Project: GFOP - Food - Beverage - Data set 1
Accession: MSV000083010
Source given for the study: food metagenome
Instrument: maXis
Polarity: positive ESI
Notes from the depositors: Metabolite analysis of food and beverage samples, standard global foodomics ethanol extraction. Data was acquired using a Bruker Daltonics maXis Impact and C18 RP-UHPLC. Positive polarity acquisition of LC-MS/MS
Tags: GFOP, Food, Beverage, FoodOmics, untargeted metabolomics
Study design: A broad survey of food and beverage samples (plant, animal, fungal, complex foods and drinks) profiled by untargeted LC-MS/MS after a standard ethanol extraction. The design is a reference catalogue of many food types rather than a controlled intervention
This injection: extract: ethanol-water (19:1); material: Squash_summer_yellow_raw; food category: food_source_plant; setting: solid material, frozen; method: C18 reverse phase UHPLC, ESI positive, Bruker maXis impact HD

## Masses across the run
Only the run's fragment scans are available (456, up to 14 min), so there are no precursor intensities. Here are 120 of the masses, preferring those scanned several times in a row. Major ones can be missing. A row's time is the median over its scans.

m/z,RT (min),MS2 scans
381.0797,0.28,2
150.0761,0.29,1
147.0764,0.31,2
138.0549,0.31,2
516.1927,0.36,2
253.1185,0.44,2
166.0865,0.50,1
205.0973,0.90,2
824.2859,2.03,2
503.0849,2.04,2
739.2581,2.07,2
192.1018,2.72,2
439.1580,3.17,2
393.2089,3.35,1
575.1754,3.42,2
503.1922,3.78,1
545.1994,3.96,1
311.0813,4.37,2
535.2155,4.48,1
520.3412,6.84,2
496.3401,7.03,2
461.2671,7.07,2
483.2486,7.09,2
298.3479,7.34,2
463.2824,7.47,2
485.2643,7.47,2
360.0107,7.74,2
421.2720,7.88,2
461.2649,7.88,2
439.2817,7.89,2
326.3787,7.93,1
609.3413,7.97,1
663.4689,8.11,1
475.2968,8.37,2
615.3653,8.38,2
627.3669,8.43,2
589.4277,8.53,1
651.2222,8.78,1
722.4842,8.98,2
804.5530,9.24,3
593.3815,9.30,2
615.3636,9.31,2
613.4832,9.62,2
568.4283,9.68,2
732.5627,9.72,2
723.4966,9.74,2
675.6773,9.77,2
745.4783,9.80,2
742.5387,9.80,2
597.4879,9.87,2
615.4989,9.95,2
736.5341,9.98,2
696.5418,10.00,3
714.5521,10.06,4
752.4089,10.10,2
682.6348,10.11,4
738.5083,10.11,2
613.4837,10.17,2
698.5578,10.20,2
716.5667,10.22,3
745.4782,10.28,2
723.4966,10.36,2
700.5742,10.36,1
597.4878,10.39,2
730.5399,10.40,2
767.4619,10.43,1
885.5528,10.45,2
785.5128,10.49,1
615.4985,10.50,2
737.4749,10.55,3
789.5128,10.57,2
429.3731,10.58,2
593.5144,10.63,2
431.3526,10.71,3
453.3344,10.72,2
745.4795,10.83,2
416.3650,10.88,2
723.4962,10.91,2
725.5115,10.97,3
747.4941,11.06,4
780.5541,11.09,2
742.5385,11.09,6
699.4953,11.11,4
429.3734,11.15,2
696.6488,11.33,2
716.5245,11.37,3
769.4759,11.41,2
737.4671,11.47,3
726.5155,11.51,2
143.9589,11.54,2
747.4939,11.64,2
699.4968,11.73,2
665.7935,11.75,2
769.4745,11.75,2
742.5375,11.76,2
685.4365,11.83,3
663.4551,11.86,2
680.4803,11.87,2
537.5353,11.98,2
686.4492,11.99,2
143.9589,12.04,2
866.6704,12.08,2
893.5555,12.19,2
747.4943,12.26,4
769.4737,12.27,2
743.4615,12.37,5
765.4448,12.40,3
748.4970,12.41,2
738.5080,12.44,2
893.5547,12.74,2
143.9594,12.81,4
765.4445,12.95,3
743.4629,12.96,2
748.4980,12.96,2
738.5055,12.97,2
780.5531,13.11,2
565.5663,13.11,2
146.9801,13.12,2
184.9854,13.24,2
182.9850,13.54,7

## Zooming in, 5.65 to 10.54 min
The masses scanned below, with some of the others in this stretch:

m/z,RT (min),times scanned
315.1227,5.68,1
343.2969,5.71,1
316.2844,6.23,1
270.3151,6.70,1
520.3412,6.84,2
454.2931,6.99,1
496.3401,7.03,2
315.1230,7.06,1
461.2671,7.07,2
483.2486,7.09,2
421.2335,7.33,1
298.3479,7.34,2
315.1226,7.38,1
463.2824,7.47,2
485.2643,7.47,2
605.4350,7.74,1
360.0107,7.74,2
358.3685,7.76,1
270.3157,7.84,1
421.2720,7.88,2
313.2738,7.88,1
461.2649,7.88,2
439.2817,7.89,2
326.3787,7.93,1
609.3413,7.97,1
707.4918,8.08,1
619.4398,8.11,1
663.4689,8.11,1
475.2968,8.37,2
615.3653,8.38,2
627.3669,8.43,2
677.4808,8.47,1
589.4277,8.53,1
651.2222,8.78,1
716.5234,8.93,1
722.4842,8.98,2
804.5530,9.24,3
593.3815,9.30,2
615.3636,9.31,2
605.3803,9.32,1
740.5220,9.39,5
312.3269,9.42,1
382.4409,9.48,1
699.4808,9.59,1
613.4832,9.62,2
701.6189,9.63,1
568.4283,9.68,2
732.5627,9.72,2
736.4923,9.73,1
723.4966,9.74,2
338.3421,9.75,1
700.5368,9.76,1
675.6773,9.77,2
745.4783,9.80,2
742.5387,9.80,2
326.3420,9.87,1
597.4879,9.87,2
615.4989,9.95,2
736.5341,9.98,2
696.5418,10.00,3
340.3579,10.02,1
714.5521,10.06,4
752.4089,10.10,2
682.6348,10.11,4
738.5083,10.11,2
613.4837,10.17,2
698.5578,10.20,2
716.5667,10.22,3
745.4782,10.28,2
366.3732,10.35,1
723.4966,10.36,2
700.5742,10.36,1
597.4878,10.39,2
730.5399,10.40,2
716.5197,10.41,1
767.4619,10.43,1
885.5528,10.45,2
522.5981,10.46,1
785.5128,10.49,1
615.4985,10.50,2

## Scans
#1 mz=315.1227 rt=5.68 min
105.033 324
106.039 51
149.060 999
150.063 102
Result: Tentatively Diethylene glycol dibenzoate, O=C(OCCOCCOC(=O)c1ccccc1)c1ccccc1 (C18H18O5, [M+H]+). Estimated probability 0.69.
Peak assignments: 105.033 C7H5O+ | 149.060 C9H9O2+ loss of C9H10O3
Possible structures for C18H18O5 [M+H]+ (probability): Diethylene glycol dibenzoate, O=C(OCCOCCOC(=O)c1ccccc1)c1ccccc1 0.69 | something else 0.31

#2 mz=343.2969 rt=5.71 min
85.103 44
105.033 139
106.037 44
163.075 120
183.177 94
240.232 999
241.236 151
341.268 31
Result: The ion is C19H39N2O3+. Estimated probability 1.00. Class: Carboxylic acids and derivatives.
Peak assignments: 105.033 C7H5O+ | 163.075 C10H11O2+ | 240.232 C15H30NO+ loss of C4H9NO2

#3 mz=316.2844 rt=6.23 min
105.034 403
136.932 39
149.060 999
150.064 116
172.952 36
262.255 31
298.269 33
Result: Tentative composition C18H38NO3+.

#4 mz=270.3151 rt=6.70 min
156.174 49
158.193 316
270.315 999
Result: The ion is C18H40N+. This scan alone may not settle the call.

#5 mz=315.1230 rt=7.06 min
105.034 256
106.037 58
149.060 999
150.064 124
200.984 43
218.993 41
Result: Tentatively Diethylene glycol dibenzoate, O=C(OCCOCCOC(=O)c1ccccc1)c1ccccc1 (C18H18O5, [M+H]+). Estimated probability 0.69.
Peak assignments: 105.034 C7H5O+ | 149.060 C9H9O2+ loss of C9H10O3
Possible structures for C18H18O5 [M+H]+ (probability): Diethylene glycol dibenzoate, O=C(OCCOCCOC(=O)c1ccccc1)c1ccccc1 0.69 | something else 0.31

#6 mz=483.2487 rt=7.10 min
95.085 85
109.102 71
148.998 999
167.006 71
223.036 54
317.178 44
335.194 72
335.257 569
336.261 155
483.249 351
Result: Ion C23H41NaO7P+, likely [M+Na]+ of C23H41O7P; structure open. Estimated probability 0.77. Class: Glycerophospholipids. This scan alone may not settle the call.
Peak assignments: 95.085 C7H11+ | 109.102 C8H13+ | 148.998 C2H7NaO4P+ | 335.257 C19H36NaO3+ loss of C4H5O4P | 483.249 C23H41NaO7P+ precursor
Possible structures for C23H41O7P [M+Na]+ (probability): CCC=CCC=CCC=CCCCCCCCC(=O)OCC(O)COP(=O)(O)OCC 0.36 | something else 0.64

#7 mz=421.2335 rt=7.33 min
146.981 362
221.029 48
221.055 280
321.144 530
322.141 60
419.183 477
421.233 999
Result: Ion C18H39NaO7P+, likely [M+Na]+ of C18H39O7P; structure open. Estimated probability 0.95. Class: Organic phosphoric acids and derivatives.
Peak assignments: 146.981 C2H5NaO4P+ | 221.055 C6H15NaO5P+ | 321.144 C12H27NaO6P+ loss of C6H12O | 421.233 C18H39NaO7P+ precursor
Possible structures for C18H39O7P [M+Na]+ (probability): Tri(butoxyethyl)phosphate, CCCCOCCOP(=O)(OCCOCCCC)OCCOCCCC 0.16 | something else 0.84

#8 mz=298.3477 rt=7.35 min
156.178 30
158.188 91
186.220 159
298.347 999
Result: The ion is C20H44N+. This scan alone may not settle the call.

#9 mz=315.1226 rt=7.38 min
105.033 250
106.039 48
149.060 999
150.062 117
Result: Tentatively Diethylene glycol dibenzoate, O=C(OCCOCCOC(=O)c1ccccc1)c1ccccc1 (C18H18O5, [M+H]+). Estimated probability 0.69.
Peak assignments: 105.033 C7H5O+ | 149.060 C9H9O2+ loss of C9H10O3
Possible structures for C18H18O5 [M+H]+ (probability): Diethylene glycol dibenzoate, O=C(OCCOCCOC(=O)c1ccccc1)c1ccccc1 0.69 | something else 0.31

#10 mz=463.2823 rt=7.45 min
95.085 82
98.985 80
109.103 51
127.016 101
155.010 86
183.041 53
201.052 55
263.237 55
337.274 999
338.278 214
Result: [M+H]+ of C23H43O7P; a weak lead is CCCCCC=CCC=CCCCCCCCC(=O)OCC(O)COP(=O)(O)OCC or something close to it. Estimated probability 0.53. Class: Glycerophospholipids.
Peak assignments: 95.085 C7H11+ | 98.985 H4O4P+ | 127.016 C2H8O4P+ | 155.010 C3H8O5P+ | 183.041 C5H12O5P+ | 201.052 C5H14O6P+ | 263.237 C18H31O+ | 337.274 C21H37O3+ loss of C2H7O4P
Possible structures for C23H43O7P [M+H]+ (probability): CCCCCC=CCC=CCCCCCCCC(=O)OCC(O)COP(=O)(O)OCC 0.41 | CCCCCC=CCC=CCCCCCCCC(=O)OC(CO)COP(=O)(O)OCC (in silico) 0.05 | something else 0.54

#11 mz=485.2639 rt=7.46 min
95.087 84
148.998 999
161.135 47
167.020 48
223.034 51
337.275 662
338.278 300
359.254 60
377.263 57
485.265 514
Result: Appears at about the same time as scan 10, and together they fit one molecule, C23H43O7P, as [M+H]+ there and [M+Na]+ here. [M+Na]+ of C23H43O7P; a weak lead is CCCCCC=CCC=CCCCCCCCC(=O)OCC(O)COP(=O)(O)OCC or something close to it. Estimated probability 0.52. Class: Glycerophospholipids.
Peak assignments: 148.998 C2H7NaO4P+ | 223.034 C5H13NaO6P+ | 337.275 C21H37O3+ loss of C2H6NaO4P | 485.265 C23H43NaO7P+ precursor
Possible structures for C23H43O7P [M+Na]+ (probability): CCCCCC=CCC=CCCCCCCCC(=O)OCC(O)COP(=O)(O)OCC 0.35 | CCCCCC=CCC=CCCCCCCCC(=O)OCC(O)COP(=O)(OC)OC (in silico) 0.07 | something else 0.58

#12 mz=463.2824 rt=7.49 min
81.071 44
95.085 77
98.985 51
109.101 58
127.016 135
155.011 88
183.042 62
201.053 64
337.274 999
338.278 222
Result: [M+H]+ of C23H43O7P; a weak lead is CCCCCC=CCC=CCCCCCCCC(=O)OCC(O)COP(=O)(O)OCC or something close to it. Estimated probability 0.53. Class: Glycerophospholipids.
Peak assignments: 95.085 C7H11+ | 98.985 H4O4P+ | 109.101 C8H13+ | 127.016 C2H8O4P+ | 155.011 C3H8O5P+ | 183.042 C5H12O5P+ | 201.053 C5H14O6P+ | 337.274 C21H37O3+ loss of C2H7O4P
Possible structures for C23H43O7P [M+H]+ (probability): CCCCCC=CCC=CCCCCCCCC(=O)OCC(O)COP(=O)(O)OCC 0.41 | CCCCCC=CCC=CCCCCCCCC(=O)OC(CO)COP(=O)(O)OCC (in silico) 0.05 | something else 0.54

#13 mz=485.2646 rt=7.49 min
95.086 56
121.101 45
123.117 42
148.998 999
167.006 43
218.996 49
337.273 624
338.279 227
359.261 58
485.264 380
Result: Appears at about the same time as scan 10, and together they fit one molecule, C23H43O7P, as [M+H]+ there and [M+Na]+ here. [M+Na]+ of C23H43O7P; a weak lead is CCCCCC=CCC=CCCCCCCCC(=O)OCC(O)COP(=O)(O)OCC or something close to it. Estimated probability 0.52. Class: Glycerophospholipids.
Peak assignments: 95.086 C7H11+ | 121.101 C9H13+ | 123.117 C9H15+ | 148.998 C2H7NaO4P+ | 337.273 C21H37O3+ loss of C2H6NaO4P | 485.264 C23H43NaO7P+ precursor
Possible structures for C23H43O7P [M+Na]+ (probability): CCCCCC=CCC=CCCCCCCCC(=O)OCC(O)COP(=O)(O)OCC 0.35 | CCCCCC=CCC=CCCCCCCCC(=O)OCC(O)COP(=O)(OC)OC (in silico) 0.07 | something else 0.58

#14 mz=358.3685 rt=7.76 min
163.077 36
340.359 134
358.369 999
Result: The ion is C22H48NO2+. This scan alone may not settle the call. Estimated probability 0.98.
Peak assignments: 340.359 C22H46NO+ loss of H2O | 358.369 C22H48NO2+ precursor

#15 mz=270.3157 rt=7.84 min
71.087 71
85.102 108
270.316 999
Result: The ion is C18H40N+. Estimated probability 0.98. Class: Organonitrogen compounds. This scan alone may not settle the call.
Peak assignments: 85.102 C6H13+ loss of C12H27N | 270.316 C18H40N+ precursor

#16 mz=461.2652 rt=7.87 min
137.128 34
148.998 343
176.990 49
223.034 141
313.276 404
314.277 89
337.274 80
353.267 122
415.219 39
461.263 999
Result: The ion is C21H43NaO7P+.

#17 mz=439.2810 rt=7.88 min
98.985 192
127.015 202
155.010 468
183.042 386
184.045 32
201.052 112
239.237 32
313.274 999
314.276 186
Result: [M+H]+ of C21H43O7P; a weak lead is CCCCCCCCCCCCCCCC(=O)OCC(O)COP(=O)(O)OCC or something close to it. Estimated probability 0.69. Class: Glycerophospholipids.
Peak assignments: 98.985 H4O4P+ | 127.015 C2H8O4P+ | 155.010 C3H8O5P+ | 183.042 C5H12O5P+ | 201.052 C5H14O6P+ | 313.274 C19H37O3+ loss of C2H7O4P

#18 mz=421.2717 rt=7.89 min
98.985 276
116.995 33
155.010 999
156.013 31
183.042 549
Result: Appears at about the same time as scan 17, and the two masses fit one molecule, C21H43O7P, as [M+H]+ there and [M+H-H2O]+ here. That would make the ion C21H42O6P+.
Peak assignments: 98.985 H4O4P+ | 155.010 C3H8O5P+ | 183.042 C5H12O5P+

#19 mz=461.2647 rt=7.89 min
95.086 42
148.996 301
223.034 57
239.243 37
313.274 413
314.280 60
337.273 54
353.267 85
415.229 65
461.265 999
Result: Elutes with scan 17, and the two masses fit one molecule, C21H43O7P, as [M+H]+ there and [M+Na]+ here. [M+Na]+ of C21H43O7P; a weak lead is CCCCCCCCCCCCCCCC(=O)OCC(O)COP(=O)(O)OCC or something close to it. Estimated probability 0.68. Class: Glycerophospholipids.
Peak assignments: 95.086 C7H11+ | 223.034 C5H13NaO6P+ | 313.274 C19H37O3+ loss of C2H6NaO4P | 353.267 C19H38NaO4+ loss of C2H5O3P | 461.265 C21H43NaO7P+ precursor

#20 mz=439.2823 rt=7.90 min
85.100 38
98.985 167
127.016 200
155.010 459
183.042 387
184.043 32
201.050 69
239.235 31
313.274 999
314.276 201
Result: [M+H]+ of C21H43O7P; a weak lead is CCCCCCCCCCCCCCCC(=O)OCC(O)COP(=O)(O)OCC or something close to it. Estimated probability 0.69. Class: Glycerophospholipids.
Peak assignments: 98.985 H4O4P+ | 127.016 C2H8O4P+ | 155.010 C3H8O5P+ | 183.042 C5H12O5P+ | 313.274 C19H37O3+ loss of C2H7O4P

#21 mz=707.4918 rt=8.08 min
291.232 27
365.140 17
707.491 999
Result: Ion C35H72NaO12+, likely [M+Na]+ of C35H72O12; structure open. Estimated probability 0.84. Class: Organooxygen compounds. Another ion of the same compound would help confirm this.
Peak assignments: 291.232 C19H31O2+ | 707.491 C35H72NaO12+ precursor

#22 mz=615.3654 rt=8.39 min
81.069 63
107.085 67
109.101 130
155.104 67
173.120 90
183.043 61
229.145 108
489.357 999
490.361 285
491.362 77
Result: Fragments with one fitting formula: 107.085 C8H11+, 81.069 C6H9+. No confident formula. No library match.

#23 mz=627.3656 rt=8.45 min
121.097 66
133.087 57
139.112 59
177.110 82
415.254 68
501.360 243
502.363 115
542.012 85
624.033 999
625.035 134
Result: Fragments with one fitting formula: 139.112 C9H15O+, 133.087 C6H13O3+, 121.097 C4H13N2O2+. No confident formula. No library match.

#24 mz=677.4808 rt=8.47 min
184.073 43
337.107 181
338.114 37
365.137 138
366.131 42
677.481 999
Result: Tentative composition C34H70NaO11+. Another ion of the same compound would help confirm this.

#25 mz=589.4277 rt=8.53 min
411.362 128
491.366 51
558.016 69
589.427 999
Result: Tentative composition C30H62NaO9+. Another ion of the same compound would help confirm this.

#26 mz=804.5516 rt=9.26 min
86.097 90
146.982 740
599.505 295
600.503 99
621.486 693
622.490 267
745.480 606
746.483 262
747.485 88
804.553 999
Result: Ion C44H80NNaO8P+, likely [M+Na]+ of C44H80NO8P; structure open. Estimated probability 0.82. Class: Glycerophospholipids.
Peak assignments: 86.097 C5H12N+ | 146.982 C2H5NaO4P+ | 599.505 C39H67O4+ | 745.480 C41H71NaO8P+ loss of C3H9N | 804.553 C44H80NNaO8P+ precursor

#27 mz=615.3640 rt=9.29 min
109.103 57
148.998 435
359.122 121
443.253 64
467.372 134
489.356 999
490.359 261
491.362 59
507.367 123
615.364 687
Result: Ion C30H57NaO9P+, likely [M+Na]+ of C30H57O9P; structure open. Estimated probability 0.81.
Peak assignments: 148.998 C2H7NaO4P+ | 443.253 C21H41NaO6P+ loss of C9H16O3 | 467.372 C26H52NaO5+ loss of C4H5O4P | 489.356 C28H50NaO5+ loss of C2H7O4P | 507.367 C28H52NaO6+ loss of C2H5O3P | 615.364 C30H57NaO9P+ precursor
Possible structures for C30H57O9P [M+Na]+ (probability): CCCCCCCCCCCCCCCC(=O)OCC(COP(=O)(O)OCC)OC(=O)CCCCCCCC=O (in silico) 0.20 | something else 0.80

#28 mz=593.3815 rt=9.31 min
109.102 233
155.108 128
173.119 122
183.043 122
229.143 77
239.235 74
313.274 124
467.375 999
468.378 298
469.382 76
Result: Elutes with scan 27, and together they fit one molecule, C30H57O9P, as [M+Na]+ there and [M+H]+ here. That would make the ion C30H58O9P+.
Peak assignments: 109.102 C8H13+ | 155.108 C9H15O2+ | 229.143 C12H21O4+ | 313.274 C19H37O3+ | 467.375 C28H51O5+ loss of C2H7O4P

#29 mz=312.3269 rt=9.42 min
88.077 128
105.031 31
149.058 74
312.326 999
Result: Ion C20H42NO+, likely [M+H]+ of C20H41NO; structure open. This scan alone may not settle the call. Estimated probability 0.92.
Peak assignments: 88.077 C4H10NO+ | 312.326 C20H42NO+ precursor

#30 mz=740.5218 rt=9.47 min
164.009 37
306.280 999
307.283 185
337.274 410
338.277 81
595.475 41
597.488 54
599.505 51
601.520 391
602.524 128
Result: [M+H]+ of C41H74NO8P; probably LNAPE 18:2/N-18:2, CCCCCC=CCC=CCCCCCCCC(=O)NCCOP(=O)(O)OCC(O)COC(=O)CCCCCCCC=CCC=CCCCCC or a near isomer. Estimated probability 0.76. Class: Glycerophospholipids.
Peak assignments: 306.280 C20H36NO+ | 337.274 C21H37O3+ | 595.475 C39H63O4+ | 599.505 C39H67O4+ loss of C2H8NO4P | 601.520 C39H69O4+ loss of C2H6NO4P

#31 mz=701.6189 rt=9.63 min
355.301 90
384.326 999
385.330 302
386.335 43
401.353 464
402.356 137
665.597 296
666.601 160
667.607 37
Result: Tentative composition C44H81N2O4+. Estimated probability 0.67. Class: Fatty Acyls.
Peak assignments: 355.301 C25H39O+ | 384.326 C26H42NO+ | 401.353 C26H45N2O+ | 665.597 C44H77N2O2+ loss of 2 H2O
Possible structures for C44H80N2O4 [M+H]+ (probability): CCCCCCC(O)CCCCCCCCCCC(=O)NCc1cccc(CNC(=O)CCCCCCCCCCC(O)CCCCCC)c1 0.28 | CCCCCCC(O)CCCCCCCCCCC(=O)NCc1ccc(CNC(=O)CCCCCCCCCCC(O)CCCCCC)cc1 0.17 | CCCCCCCC(O)CCCCCCCCCC(=O)NCc1cccc(CNC(=O)CCCCCCCCCC(O)CCCCCCC)c1 0.03 | something else 0.52

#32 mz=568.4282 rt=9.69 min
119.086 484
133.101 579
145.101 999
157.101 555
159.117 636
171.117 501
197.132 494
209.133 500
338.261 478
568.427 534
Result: Fragments with one fitting formula: 171.117 C13H15+, 159.117 C12H15+, 157.101 C12H13+, 145.101 C11H13+, 133.101 C10H13+, 119.086 C9H11+. No confident formula. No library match.

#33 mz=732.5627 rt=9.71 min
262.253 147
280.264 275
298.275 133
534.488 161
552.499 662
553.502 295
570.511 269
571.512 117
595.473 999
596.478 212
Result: The ion is C40H78NO10+. Estimated probability 0.92.
Peak assignments: 262.253 C18H32N+ | 280.264 C18H34NO+ | 298.275 C18H36NO2+ | 534.488 C34H64NO3+ loss of C6H14O7 | 552.499 C34H66NO4+ loss of C6H12O6 | 570.511 C34H68NO5+ loss of C6H10O5

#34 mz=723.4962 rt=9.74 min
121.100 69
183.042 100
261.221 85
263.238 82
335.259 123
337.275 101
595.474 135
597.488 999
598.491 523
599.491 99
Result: Ion C41H72O8P+, likely [M+H]+ of C41H71O8P; structure open. Estimated probability 0.99.
Peak assignments: 183.042 C5H12O5P+ | 263.238 C18H31O+ | 335.259 C21H35O3+ | 337.275 C21H37O3+ | 595.474 C39H63O4+

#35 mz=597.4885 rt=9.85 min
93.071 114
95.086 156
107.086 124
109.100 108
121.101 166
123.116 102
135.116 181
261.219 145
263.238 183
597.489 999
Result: Ion C39H65O4+, likely [M+H-H2O]+ of C39H66O5; structure open. Estimated probability 0.86. Class: Glycerolipids.
Peak assignments: 93.071 C7H9+ | 95.086 C7H11+ | 107.086 C8H11+ | 121.101 C9H13+ | 123.116 C9H15+ | 263.238 C18H31O+ | 597.489 C39H65O4+ precursor

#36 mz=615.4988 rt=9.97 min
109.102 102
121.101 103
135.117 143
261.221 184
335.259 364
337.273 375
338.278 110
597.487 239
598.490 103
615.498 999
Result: Comes out with scan 35, and together they fit one molecule, C39H66O5, as [M+H-H2O]+ there and [M+H]+ here. So this ion is probably C39H67O5+.
Peak assignments: 109.102 C8H13+ | 121.101 C9H13+ | 135.117 C10H15+ | 261.221 C18H29O+ | 335.259 C21H35O3+ | 597.487 C39H65O4+ loss of H2O | 615.498 C39H67O5+ precursor

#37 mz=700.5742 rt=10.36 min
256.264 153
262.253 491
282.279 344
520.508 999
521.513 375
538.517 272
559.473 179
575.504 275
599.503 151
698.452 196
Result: The ion is C40H78NO8+. Estimated probability 0.91. Class: Sphingolipids.
Peak assignments: 256.264 C16H34NO+ | 262.253 C18H32N+ | 282.279 C18H36NO+ | 520.508 C34H66NO2+ loss of C6H12O6 | 575.504 C37H67O4+ | 599.503 C39H67O4+

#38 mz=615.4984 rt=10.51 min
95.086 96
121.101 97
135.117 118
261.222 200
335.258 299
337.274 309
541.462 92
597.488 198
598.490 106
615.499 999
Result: The ion is C39H67O5+. Estimated probability 1.00. Class: Glycerolipids.
Peak assignments: 95.086 C7H11+ | 121.101 C9H13+ | 135.117 C10H15+ | 261.222 C18H29O+ | 335.258 C21H35O3+ | 337.274 C21H37O3+ | 541.462 C36H61O3+ loss of C3H6O2 | 597.488 C39H65O4+ loss of H2O | 615.499 C39H67O5+ precursor

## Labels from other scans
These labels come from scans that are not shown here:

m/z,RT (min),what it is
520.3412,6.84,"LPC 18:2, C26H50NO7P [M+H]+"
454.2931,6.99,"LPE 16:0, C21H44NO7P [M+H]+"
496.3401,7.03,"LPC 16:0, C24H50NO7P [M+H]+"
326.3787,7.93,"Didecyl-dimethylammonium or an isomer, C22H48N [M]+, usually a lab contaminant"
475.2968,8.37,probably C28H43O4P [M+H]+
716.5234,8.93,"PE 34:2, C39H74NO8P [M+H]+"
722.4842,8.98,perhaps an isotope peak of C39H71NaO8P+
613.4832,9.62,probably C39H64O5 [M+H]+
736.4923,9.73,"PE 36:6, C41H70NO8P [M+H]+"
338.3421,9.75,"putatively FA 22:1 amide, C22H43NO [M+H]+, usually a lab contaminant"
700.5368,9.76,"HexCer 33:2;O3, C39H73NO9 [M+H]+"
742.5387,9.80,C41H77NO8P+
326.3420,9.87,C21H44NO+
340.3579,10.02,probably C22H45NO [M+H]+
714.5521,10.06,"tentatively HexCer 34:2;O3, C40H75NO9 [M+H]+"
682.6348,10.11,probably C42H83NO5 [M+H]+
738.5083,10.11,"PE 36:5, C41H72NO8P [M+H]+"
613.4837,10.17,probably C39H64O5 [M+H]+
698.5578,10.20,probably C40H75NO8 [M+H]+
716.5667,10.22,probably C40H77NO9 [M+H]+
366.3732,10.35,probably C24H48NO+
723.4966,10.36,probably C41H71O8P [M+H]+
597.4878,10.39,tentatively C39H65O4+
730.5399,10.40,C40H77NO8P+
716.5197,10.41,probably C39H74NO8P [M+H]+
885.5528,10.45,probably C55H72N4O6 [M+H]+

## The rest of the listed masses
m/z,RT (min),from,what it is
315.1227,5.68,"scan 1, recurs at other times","tentatively Diethylene glycol dibenzoate, C18H18O5 [M+H]+, usually a lab contaminant (perhaps background, or a peak's tail)"
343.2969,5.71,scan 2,C19H39N2O3+
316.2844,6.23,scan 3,tentatively C18H38NO3+
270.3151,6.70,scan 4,probably C18H40N+
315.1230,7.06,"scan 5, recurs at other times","tentatively Diethylene glycol dibenzoate, C18H18O5 [M+H]+, usually a lab contaminant (perhaps background, or a peak's tail)"
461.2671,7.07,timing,probably [M+H]+ of the molecule that gives 483.2486 (C23H41O7P)
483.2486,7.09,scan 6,probably C23H41O7P [M+Na]+
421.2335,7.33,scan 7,probably C18H39O7P [M+Na]+
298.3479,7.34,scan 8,probably C20H44N+
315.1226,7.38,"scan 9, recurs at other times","tentatively Diethylene glycol dibenzoate, C18H18O5 [M+H]+, usually a lab contaminant (perhaps background, or a peak's tail)"
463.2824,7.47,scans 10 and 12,"tentatively CCCCCC=CCC=CCCCCCCCC(=O)OCC(O)COP(=O)(O)OCC or an isomer, C23H43O7P [M+H]+"
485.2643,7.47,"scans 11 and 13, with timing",probably [M+Na]+ of the molecule that gives 463.2824 (tentatively CCCCCC=CCC=CCCCCCCCC(=O)OCC(O)COP(=O)(O)OCC or an isomer)
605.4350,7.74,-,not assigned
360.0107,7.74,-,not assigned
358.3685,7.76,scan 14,probably C22H48NO2+
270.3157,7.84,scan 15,probably C18H40N+
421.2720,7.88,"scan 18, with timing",probably [M+H-H2O]+ of the molecule that gives 439.2817 (tentatively CCCCCCCCCCCCCCCC(=O)OCC(O)COP(=O)(O)OCC or an isomer)
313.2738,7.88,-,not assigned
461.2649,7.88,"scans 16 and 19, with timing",probably [M+Na]+ of the molecule that gives 439.2817 (tentatively CCCCCCCCCCCCCCCC(=O)OCC(O)COP(=O)(O)OCC or an isomer)
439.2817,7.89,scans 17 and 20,"tentatively CCCCCCCCCCCCCCCC(=O)OCC(O)COP(=O)(O)OCC or an isomer, C21H43O7P [M+H]+"
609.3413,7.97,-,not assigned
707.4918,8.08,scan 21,probably C35H72O12 [M+Na]+
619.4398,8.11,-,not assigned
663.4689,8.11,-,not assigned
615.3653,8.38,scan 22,not assigned
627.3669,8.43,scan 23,not assigned
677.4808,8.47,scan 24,tentatively C34H70NaO11+
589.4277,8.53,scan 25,tentatively C30H62NaO9+
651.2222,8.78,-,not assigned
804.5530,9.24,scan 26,probably C44H80NO8P [M+Na]+
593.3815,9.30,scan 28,probably C30H57O9P [M+H]+
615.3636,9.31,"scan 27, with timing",probably [M+Na]+ of the molecule that gives 593.3815 (C30H57O9P)
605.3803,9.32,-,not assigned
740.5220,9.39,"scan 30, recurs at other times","likely LNAPE 18:2/N-18:2 or an isomer, C41H74NO8P [M+H]+ (perhaps background, or a peak's tail)"
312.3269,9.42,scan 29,probably C20H41NO [M+H]+
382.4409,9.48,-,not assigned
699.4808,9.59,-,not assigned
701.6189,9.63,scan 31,tentatively C44H81N2O4+
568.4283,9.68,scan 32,not assigned
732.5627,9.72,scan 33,C40H78NO10+
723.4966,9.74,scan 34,probably C41H71O8P [M+H]+
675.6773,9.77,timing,"probably [2M+H]+ of the molecule that gives 338.3421 (putatively FA 22:1 amide), usually a lab contaminant"
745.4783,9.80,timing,probably [M+Na]+ of the molecule that gives 723.4966 (C41H71O8P)
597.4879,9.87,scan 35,probably C39H66O5 [M+H-H2O]+
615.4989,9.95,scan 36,C39H67O5+
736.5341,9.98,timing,probably [M+Na]+ of the molecule that gives 714.5521 (tentatively HexCer 34:2;O3)
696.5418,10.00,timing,probably [M+H-H2O]+ of the molecule that gives 714.5521 (tentatively HexCer 34:2;O3)
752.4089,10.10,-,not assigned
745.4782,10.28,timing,probably [M+Na]+ of the molecule that gives 723.4966 (C41H71O8P)
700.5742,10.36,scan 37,C40H78NO8+
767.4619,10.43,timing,probably [M+2Na-H]+ of the molecule that gives 723.4966 (C41H71O8P)
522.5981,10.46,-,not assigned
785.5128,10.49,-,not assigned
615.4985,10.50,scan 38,C39H67O5+

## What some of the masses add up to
- At 7.09 min, 2 masses probably come from one molecule, C23H41O7P: 483.2486 [M+Na]+ and 461.2671 [M+H]+.
- At 7.47 min, 2 masses probably come from one molecule, tentatively CCCCCC=CCC=CCCCCCCCC(=O)OCC(O)COP(=O)(O)OCC or an isomer (C23H43O7P): 463.2824 [M+H]+ and 485.2643 [M+Na]+.
- At 7.89 min, 3 masses probably come from one molecule, tentatively CCCCCCCCCCCCCCCC(=O)OCC(O)COP(=O)(O)OCC or an isomer (C21H43O7P): 439.2817 [M+H]+, 461.2649 [M+Na]+ and 421.2720 [M+H-H2O]+.
- At 9.30 min, 2 masses probably come from one molecule, C30H57O9P: 593.3815 [M+H]+ and 615.3636 [M+Na]+.
- At 9.74 min, 2 masses probably come from one molecule, C41H71O8P: 723.4966 [M+H]+ and 745.4783 [M+Na]+.
- At 9.75 min, 2 masses probably come from one molecule, putatively FA 22:1 amide (C22H43NO), usually a lab contaminant: 338.3421 [M+H]+ and 675.6773 [2M+H]+.
- At 10.06 min, 3 masses probably come from one molecule, tentatively HexCer 34:2;O3 (C40H75NO9): 714.5521 [M+H]+, 736.5341 [M+Na]+ and 696.5418 [M+H-H2O]+.
- At 10.36 min, 3 masses probably come from one molecule, C41H71O8P: 723.4966 [M+H]+, 745.4782 [M+Na]+ and 767.4619 [M+2Na-H]+.